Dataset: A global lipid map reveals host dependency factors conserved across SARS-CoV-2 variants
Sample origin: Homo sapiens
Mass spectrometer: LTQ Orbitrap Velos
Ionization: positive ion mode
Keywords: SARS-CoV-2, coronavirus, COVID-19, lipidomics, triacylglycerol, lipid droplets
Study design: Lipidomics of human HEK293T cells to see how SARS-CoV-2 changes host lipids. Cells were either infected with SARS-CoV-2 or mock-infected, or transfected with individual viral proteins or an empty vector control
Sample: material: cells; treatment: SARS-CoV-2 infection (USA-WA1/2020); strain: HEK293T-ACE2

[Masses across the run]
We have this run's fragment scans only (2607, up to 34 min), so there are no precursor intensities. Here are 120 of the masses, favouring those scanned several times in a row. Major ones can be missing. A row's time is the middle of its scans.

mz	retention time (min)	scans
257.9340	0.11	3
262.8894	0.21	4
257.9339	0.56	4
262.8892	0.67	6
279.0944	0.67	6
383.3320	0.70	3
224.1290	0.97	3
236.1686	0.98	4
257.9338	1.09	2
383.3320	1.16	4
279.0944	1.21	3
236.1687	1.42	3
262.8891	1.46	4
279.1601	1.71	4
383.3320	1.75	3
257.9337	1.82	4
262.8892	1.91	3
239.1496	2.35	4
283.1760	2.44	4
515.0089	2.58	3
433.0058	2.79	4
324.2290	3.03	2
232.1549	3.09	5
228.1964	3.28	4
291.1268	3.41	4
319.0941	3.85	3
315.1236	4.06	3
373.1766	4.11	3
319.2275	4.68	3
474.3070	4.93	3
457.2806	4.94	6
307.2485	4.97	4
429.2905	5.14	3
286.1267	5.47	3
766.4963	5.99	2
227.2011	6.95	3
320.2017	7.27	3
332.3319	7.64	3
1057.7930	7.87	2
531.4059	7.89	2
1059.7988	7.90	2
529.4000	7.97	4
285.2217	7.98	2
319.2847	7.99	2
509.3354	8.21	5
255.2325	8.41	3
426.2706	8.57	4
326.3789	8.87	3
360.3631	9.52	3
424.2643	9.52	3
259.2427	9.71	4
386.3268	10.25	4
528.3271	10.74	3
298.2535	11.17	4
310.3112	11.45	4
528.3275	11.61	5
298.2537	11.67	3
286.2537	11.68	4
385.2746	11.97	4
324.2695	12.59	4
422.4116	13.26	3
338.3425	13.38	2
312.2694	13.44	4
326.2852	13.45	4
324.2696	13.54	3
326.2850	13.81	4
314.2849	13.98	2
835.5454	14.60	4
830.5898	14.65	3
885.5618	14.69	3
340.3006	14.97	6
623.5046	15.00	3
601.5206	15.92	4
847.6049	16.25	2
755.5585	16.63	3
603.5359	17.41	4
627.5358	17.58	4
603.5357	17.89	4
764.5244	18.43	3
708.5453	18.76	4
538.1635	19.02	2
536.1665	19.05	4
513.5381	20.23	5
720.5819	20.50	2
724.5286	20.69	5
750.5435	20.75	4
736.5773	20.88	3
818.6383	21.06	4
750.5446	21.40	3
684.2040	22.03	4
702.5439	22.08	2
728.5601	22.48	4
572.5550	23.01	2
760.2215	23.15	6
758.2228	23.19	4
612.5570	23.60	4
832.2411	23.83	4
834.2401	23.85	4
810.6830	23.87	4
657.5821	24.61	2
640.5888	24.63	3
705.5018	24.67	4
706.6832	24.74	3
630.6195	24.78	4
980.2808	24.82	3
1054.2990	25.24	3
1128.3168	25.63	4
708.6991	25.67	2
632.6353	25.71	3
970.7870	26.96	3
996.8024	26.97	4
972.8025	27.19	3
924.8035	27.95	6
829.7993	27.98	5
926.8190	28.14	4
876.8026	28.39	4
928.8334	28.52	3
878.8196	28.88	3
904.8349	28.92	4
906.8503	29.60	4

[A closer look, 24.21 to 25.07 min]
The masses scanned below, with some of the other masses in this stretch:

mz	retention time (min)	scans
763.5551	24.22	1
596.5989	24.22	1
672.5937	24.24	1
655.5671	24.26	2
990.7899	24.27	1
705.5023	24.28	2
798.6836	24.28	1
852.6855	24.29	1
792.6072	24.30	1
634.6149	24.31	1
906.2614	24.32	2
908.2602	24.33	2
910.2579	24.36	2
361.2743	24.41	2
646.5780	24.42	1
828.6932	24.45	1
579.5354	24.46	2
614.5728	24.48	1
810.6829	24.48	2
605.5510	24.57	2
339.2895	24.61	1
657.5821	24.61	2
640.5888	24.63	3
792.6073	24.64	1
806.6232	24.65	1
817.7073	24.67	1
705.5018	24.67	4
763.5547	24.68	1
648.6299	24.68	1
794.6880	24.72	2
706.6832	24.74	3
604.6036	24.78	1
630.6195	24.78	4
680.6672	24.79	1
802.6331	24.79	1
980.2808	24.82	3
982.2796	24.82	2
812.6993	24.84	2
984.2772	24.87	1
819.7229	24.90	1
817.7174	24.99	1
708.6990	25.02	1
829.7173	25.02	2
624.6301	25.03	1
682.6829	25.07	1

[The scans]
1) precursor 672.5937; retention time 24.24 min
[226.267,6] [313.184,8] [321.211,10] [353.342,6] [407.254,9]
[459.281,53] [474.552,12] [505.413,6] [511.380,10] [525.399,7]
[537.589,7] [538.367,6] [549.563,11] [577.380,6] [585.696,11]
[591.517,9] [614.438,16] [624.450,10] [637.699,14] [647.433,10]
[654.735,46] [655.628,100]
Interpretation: Best ion formula, uncertain: C43H78NO4+. A better scan would help confirm this. Much of the strong signal is not assigned to this ion.

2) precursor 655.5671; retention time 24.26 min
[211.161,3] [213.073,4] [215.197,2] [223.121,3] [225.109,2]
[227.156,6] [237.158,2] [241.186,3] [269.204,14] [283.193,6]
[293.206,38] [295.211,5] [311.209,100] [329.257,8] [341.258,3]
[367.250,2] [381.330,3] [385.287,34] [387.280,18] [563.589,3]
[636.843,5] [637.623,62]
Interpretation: Composition C43H75O4+; not identified further. A better scan would help confirm this. Much of the strong signal is not assigned to this ion.

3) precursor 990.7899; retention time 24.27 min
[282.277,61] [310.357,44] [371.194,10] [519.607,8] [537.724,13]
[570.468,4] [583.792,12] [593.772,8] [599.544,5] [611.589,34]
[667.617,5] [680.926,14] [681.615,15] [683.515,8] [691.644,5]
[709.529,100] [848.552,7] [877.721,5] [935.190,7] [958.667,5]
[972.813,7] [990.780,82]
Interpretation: Best ion formula, uncertain: C59H109NO8P+.

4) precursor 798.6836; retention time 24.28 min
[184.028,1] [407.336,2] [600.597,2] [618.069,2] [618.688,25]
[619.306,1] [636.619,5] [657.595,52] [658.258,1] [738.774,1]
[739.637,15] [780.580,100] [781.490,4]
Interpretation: Best ion formula, uncertain: C47H92NO8+. A better scan would help confirm this.

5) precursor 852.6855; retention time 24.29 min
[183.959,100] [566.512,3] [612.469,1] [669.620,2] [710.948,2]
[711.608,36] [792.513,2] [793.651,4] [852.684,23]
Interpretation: Best ion formula, uncertain: C50H95NO7P+. A better scan would help confirm this. Much of the strong signal is not assigned to this ion.

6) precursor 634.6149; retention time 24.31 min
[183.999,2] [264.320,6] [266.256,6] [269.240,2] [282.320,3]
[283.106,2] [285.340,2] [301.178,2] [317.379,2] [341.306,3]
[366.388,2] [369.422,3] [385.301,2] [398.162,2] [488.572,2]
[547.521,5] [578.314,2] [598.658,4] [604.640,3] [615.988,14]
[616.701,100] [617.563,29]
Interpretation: Best ion formula, uncertain: C41H80NO3+. A better scan would help confirm this. Much of the strong signal is not assigned to this ion.

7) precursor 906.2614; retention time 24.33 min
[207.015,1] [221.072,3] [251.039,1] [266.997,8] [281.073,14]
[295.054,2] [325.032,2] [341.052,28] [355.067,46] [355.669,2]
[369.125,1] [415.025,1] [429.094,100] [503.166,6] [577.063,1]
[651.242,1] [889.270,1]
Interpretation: Likely siloxane background ion. A better scan would help confirm this.

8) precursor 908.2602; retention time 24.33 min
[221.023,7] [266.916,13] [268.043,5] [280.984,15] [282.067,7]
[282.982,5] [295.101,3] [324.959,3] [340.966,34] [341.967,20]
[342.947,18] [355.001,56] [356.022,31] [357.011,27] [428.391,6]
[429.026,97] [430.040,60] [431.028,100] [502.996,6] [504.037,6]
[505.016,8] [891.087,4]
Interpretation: Likely siloxane background ion. A better scan would help confirm this.

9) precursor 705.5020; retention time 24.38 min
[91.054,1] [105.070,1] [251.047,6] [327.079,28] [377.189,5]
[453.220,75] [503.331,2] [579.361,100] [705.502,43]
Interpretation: Best ion formula, uncertain: C45H70O4P+.
Structure candidates for C45H69O4P [M+H]+, most likely first:
- tris(2-nonylphenyl) phosphate, CCCCCCCCCc1ccccc1OP(=O)(Oc1ccccc1CCCCCCCCC)Oc1ccccc1CCCCCCCCC, p=0.09
- tris[2-(7-methyloctyl)phenyl] phosphate, CC(C)CCCCCCc1ccccc1OP(=O)(Oc1ccccc1CCCCCCC(C)C)Oc1ccccc1CCCCCCC(C)C, p=0.07
- tris(4-nonylphenyl) phosphate, CCCCCCCCCc1ccc(OP(=O)(Oc2ccc(CCCCCCCCC)cc2)Oc2ccc(CCCCCCCCC)cc2)cc1, p=0.07
- CCCCCCC(C)(C)c1ccc(OP(=O)(Oc2ccc(C(C)(C)CCCCCC)cc2)Oc2ccc(C(C)(C)CCCCCC)cc2)cc1 (in silico), p=0.04
- something else, p=0.73
Peak assignments:
- 251.047 C12H12O4P+
- 327.079 C18H16O4P+
- 377.189 C21H30O4P+
- 453.220 C27H34O4P+
- 579.361 C36H52O4P+
- 705.502 precursor

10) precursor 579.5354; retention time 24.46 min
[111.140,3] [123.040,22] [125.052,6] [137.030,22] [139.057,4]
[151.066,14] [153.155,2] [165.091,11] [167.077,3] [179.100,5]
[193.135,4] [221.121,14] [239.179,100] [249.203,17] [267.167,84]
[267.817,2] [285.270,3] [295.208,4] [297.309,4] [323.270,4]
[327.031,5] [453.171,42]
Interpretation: Composition C37H71O4+; not identified further. A better scan would help confirm this. Much of the strong signal is not assigned to this ion.

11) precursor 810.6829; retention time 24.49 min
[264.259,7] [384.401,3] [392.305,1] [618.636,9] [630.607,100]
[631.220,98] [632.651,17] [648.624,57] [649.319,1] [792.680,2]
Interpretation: Best ion formula, uncertain: C48H92NO8+.

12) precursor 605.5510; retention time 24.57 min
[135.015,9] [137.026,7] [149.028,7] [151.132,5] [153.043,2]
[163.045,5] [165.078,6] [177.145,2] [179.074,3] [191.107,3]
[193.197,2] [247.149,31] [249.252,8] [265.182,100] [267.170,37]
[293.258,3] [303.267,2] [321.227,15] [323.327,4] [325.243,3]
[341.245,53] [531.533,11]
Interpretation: Composition C39H73O4+; not identified further. A better scan would help confirm this.

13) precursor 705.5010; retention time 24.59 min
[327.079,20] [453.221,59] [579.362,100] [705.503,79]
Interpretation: Best ion formula, uncertain: C45H70O4P+. A better scan would help confirm this.
Structure candidates for C45H69O4P [M+H]+, most likely first:
- tris(2-nonylphenyl) phosphate, CCCCCCCCCc1ccccc1OP(=O)(Oc1ccccc1CCCCCCCCC)Oc1ccccc1CCCCCCCCC, p=0.25
- tris(4-nonylphenyl) phosphate, CCCCCCCCCc1ccc(OP(=O)(Oc2ccc(CCCCCCCCC)cc2)Oc2ccc(CCCCCCCCC)cc2)cc1, p=0.03
- something else, p=0.72
Peak assignments:
- 327.079 C18H16O4P+
- 453.221 C27H34O4P+
- 579.362 C36H52O4P+
- 705.503 precursor

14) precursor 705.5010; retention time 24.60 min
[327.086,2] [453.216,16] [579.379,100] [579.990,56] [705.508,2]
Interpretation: Best ion formula, uncertain: C45H70O4P+. A better scan would help confirm this. Much of the strong signal is not assigned to this ion.

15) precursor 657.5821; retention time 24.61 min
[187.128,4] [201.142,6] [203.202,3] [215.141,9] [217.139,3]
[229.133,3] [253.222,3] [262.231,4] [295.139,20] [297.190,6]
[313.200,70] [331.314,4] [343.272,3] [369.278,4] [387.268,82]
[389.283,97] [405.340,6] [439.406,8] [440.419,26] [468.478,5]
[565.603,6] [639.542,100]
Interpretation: Composition C43H77O4+; not identified further. A better scan would help confirm this. Much of the strong signal is not assigned to this ion.

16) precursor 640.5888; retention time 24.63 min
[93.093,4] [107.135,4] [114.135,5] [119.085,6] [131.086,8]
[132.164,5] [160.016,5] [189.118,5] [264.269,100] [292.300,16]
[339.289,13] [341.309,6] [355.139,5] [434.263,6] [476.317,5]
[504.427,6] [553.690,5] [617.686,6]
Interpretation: Best ion formula, uncertain: C39H78NO5+. Likely class: Glycerolipids.
Peak assignments:
- 119.085 C9H11+
- 131.086 C10H11+
- 264.269 C18H34N+
- 292.300 C20H38N+
- 339.289 C21H39O3+

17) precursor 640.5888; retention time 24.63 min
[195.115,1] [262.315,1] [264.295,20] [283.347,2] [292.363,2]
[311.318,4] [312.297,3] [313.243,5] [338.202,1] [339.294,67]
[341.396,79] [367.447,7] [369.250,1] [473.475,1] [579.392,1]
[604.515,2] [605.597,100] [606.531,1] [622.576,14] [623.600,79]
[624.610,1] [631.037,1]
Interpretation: Best ion formula, uncertain: C39H78NO5+. Much of the strong signal is not assigned to this ion.

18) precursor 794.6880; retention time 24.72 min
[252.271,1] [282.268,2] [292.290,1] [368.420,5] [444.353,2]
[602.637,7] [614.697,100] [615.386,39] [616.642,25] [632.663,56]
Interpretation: Composition C48H92NO7+; not identified further. A better scan would help confirm this.

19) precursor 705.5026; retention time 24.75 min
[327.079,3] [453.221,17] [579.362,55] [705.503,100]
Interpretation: Best ion formula, uncertain: C45H70O4P+. A better scan would help confirm this.
Structure candidates for C45H69O4P [M+H]+, most likely first:
- tris(2-nonylphenyl) phosphate, CCCCCCCCCc1ccccc1OP(=O)(Oc1ccccc1CCCCCCCCC)Oc1ccccc1CCCCCCCCC, p=0.25
- tris(4-nonylphenyl) phosphate, CCCCCCCCCc1ccc(OP(=O)(Oc2ccc(CCCCCCCCC)cc2)Oc2ccc(CCCCCCCCC)cc2)cc1, p=0.03
- something else, p=0.72
Peak assignments:
- 327.079 C18H16O4P+
- 453.221 C27H34O4P+
- 579.362 C36H52O4P+
- 705.503 precursor

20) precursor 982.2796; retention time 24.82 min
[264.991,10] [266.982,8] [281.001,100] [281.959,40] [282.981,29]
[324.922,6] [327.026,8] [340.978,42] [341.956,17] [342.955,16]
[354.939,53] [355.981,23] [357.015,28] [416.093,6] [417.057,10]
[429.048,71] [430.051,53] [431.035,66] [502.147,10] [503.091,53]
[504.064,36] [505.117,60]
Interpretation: Likely siloxane background ion. A better scan would help confirm this.

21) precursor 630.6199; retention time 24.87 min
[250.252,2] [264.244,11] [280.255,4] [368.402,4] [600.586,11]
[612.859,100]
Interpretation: Composition C42H80NO2+; not identified further. A better scan would help confirm this. Much of the strong signal is not assigned to this ion.

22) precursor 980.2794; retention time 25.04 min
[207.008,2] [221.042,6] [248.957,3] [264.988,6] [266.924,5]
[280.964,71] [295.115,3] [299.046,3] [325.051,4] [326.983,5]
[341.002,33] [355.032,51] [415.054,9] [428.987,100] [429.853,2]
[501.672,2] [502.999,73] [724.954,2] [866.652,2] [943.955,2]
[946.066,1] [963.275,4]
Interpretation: Likely siloxane background ion. A better scan would help confirm this.

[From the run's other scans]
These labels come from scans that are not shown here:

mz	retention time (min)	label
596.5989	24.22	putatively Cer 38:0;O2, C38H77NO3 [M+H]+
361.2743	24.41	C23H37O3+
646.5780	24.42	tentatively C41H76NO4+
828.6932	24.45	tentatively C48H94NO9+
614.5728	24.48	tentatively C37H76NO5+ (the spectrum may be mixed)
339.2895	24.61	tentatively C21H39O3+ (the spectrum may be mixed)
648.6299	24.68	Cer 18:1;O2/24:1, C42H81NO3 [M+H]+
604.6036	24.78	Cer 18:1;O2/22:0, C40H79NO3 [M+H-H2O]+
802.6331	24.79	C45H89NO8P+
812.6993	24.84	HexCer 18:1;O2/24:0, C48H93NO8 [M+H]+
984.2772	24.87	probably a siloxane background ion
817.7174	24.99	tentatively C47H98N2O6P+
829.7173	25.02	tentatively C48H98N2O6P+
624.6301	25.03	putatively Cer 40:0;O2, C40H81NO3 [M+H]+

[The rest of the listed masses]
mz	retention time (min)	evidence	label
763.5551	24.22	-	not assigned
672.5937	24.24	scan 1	tentatively C43H78NO4+ (the spectrum may be mixed)
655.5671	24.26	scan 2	probably C43H75O4+ (the spectrum may be mixed)
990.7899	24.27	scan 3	tentatively C59H109NO8P+
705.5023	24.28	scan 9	tentatively C45H70O4P+
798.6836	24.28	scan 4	tentatively C47H92NO8+
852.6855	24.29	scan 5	tentatively C50H95NO7P+ (the spectrum may be mixed)
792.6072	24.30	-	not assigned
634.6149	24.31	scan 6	tentatively C41H80NO3+ (the spectrum may be mixed)
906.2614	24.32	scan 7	probably a siloxane background ion
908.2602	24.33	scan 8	probably a siloxane background ion
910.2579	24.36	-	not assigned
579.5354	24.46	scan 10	probably C37H71O4+ (the spectrum may be mixed)
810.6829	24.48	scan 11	tentatively C48H92NO8+
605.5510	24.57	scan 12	probably C39H73O4+
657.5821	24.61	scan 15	probably C43H77O4+ (the spectrum may be mixed)
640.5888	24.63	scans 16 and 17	tentatively C39H78NO5+
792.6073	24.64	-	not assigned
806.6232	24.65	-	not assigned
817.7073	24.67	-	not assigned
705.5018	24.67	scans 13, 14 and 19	tentatively C45H70O4P+
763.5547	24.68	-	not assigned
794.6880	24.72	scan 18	probably C48H92NO7+
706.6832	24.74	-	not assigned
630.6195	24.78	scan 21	probably C42H80NO2+ (the spectrum may be mixed)
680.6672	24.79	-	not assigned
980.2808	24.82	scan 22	probably a siloxane background ion
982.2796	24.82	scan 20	probably a siloxane background ion
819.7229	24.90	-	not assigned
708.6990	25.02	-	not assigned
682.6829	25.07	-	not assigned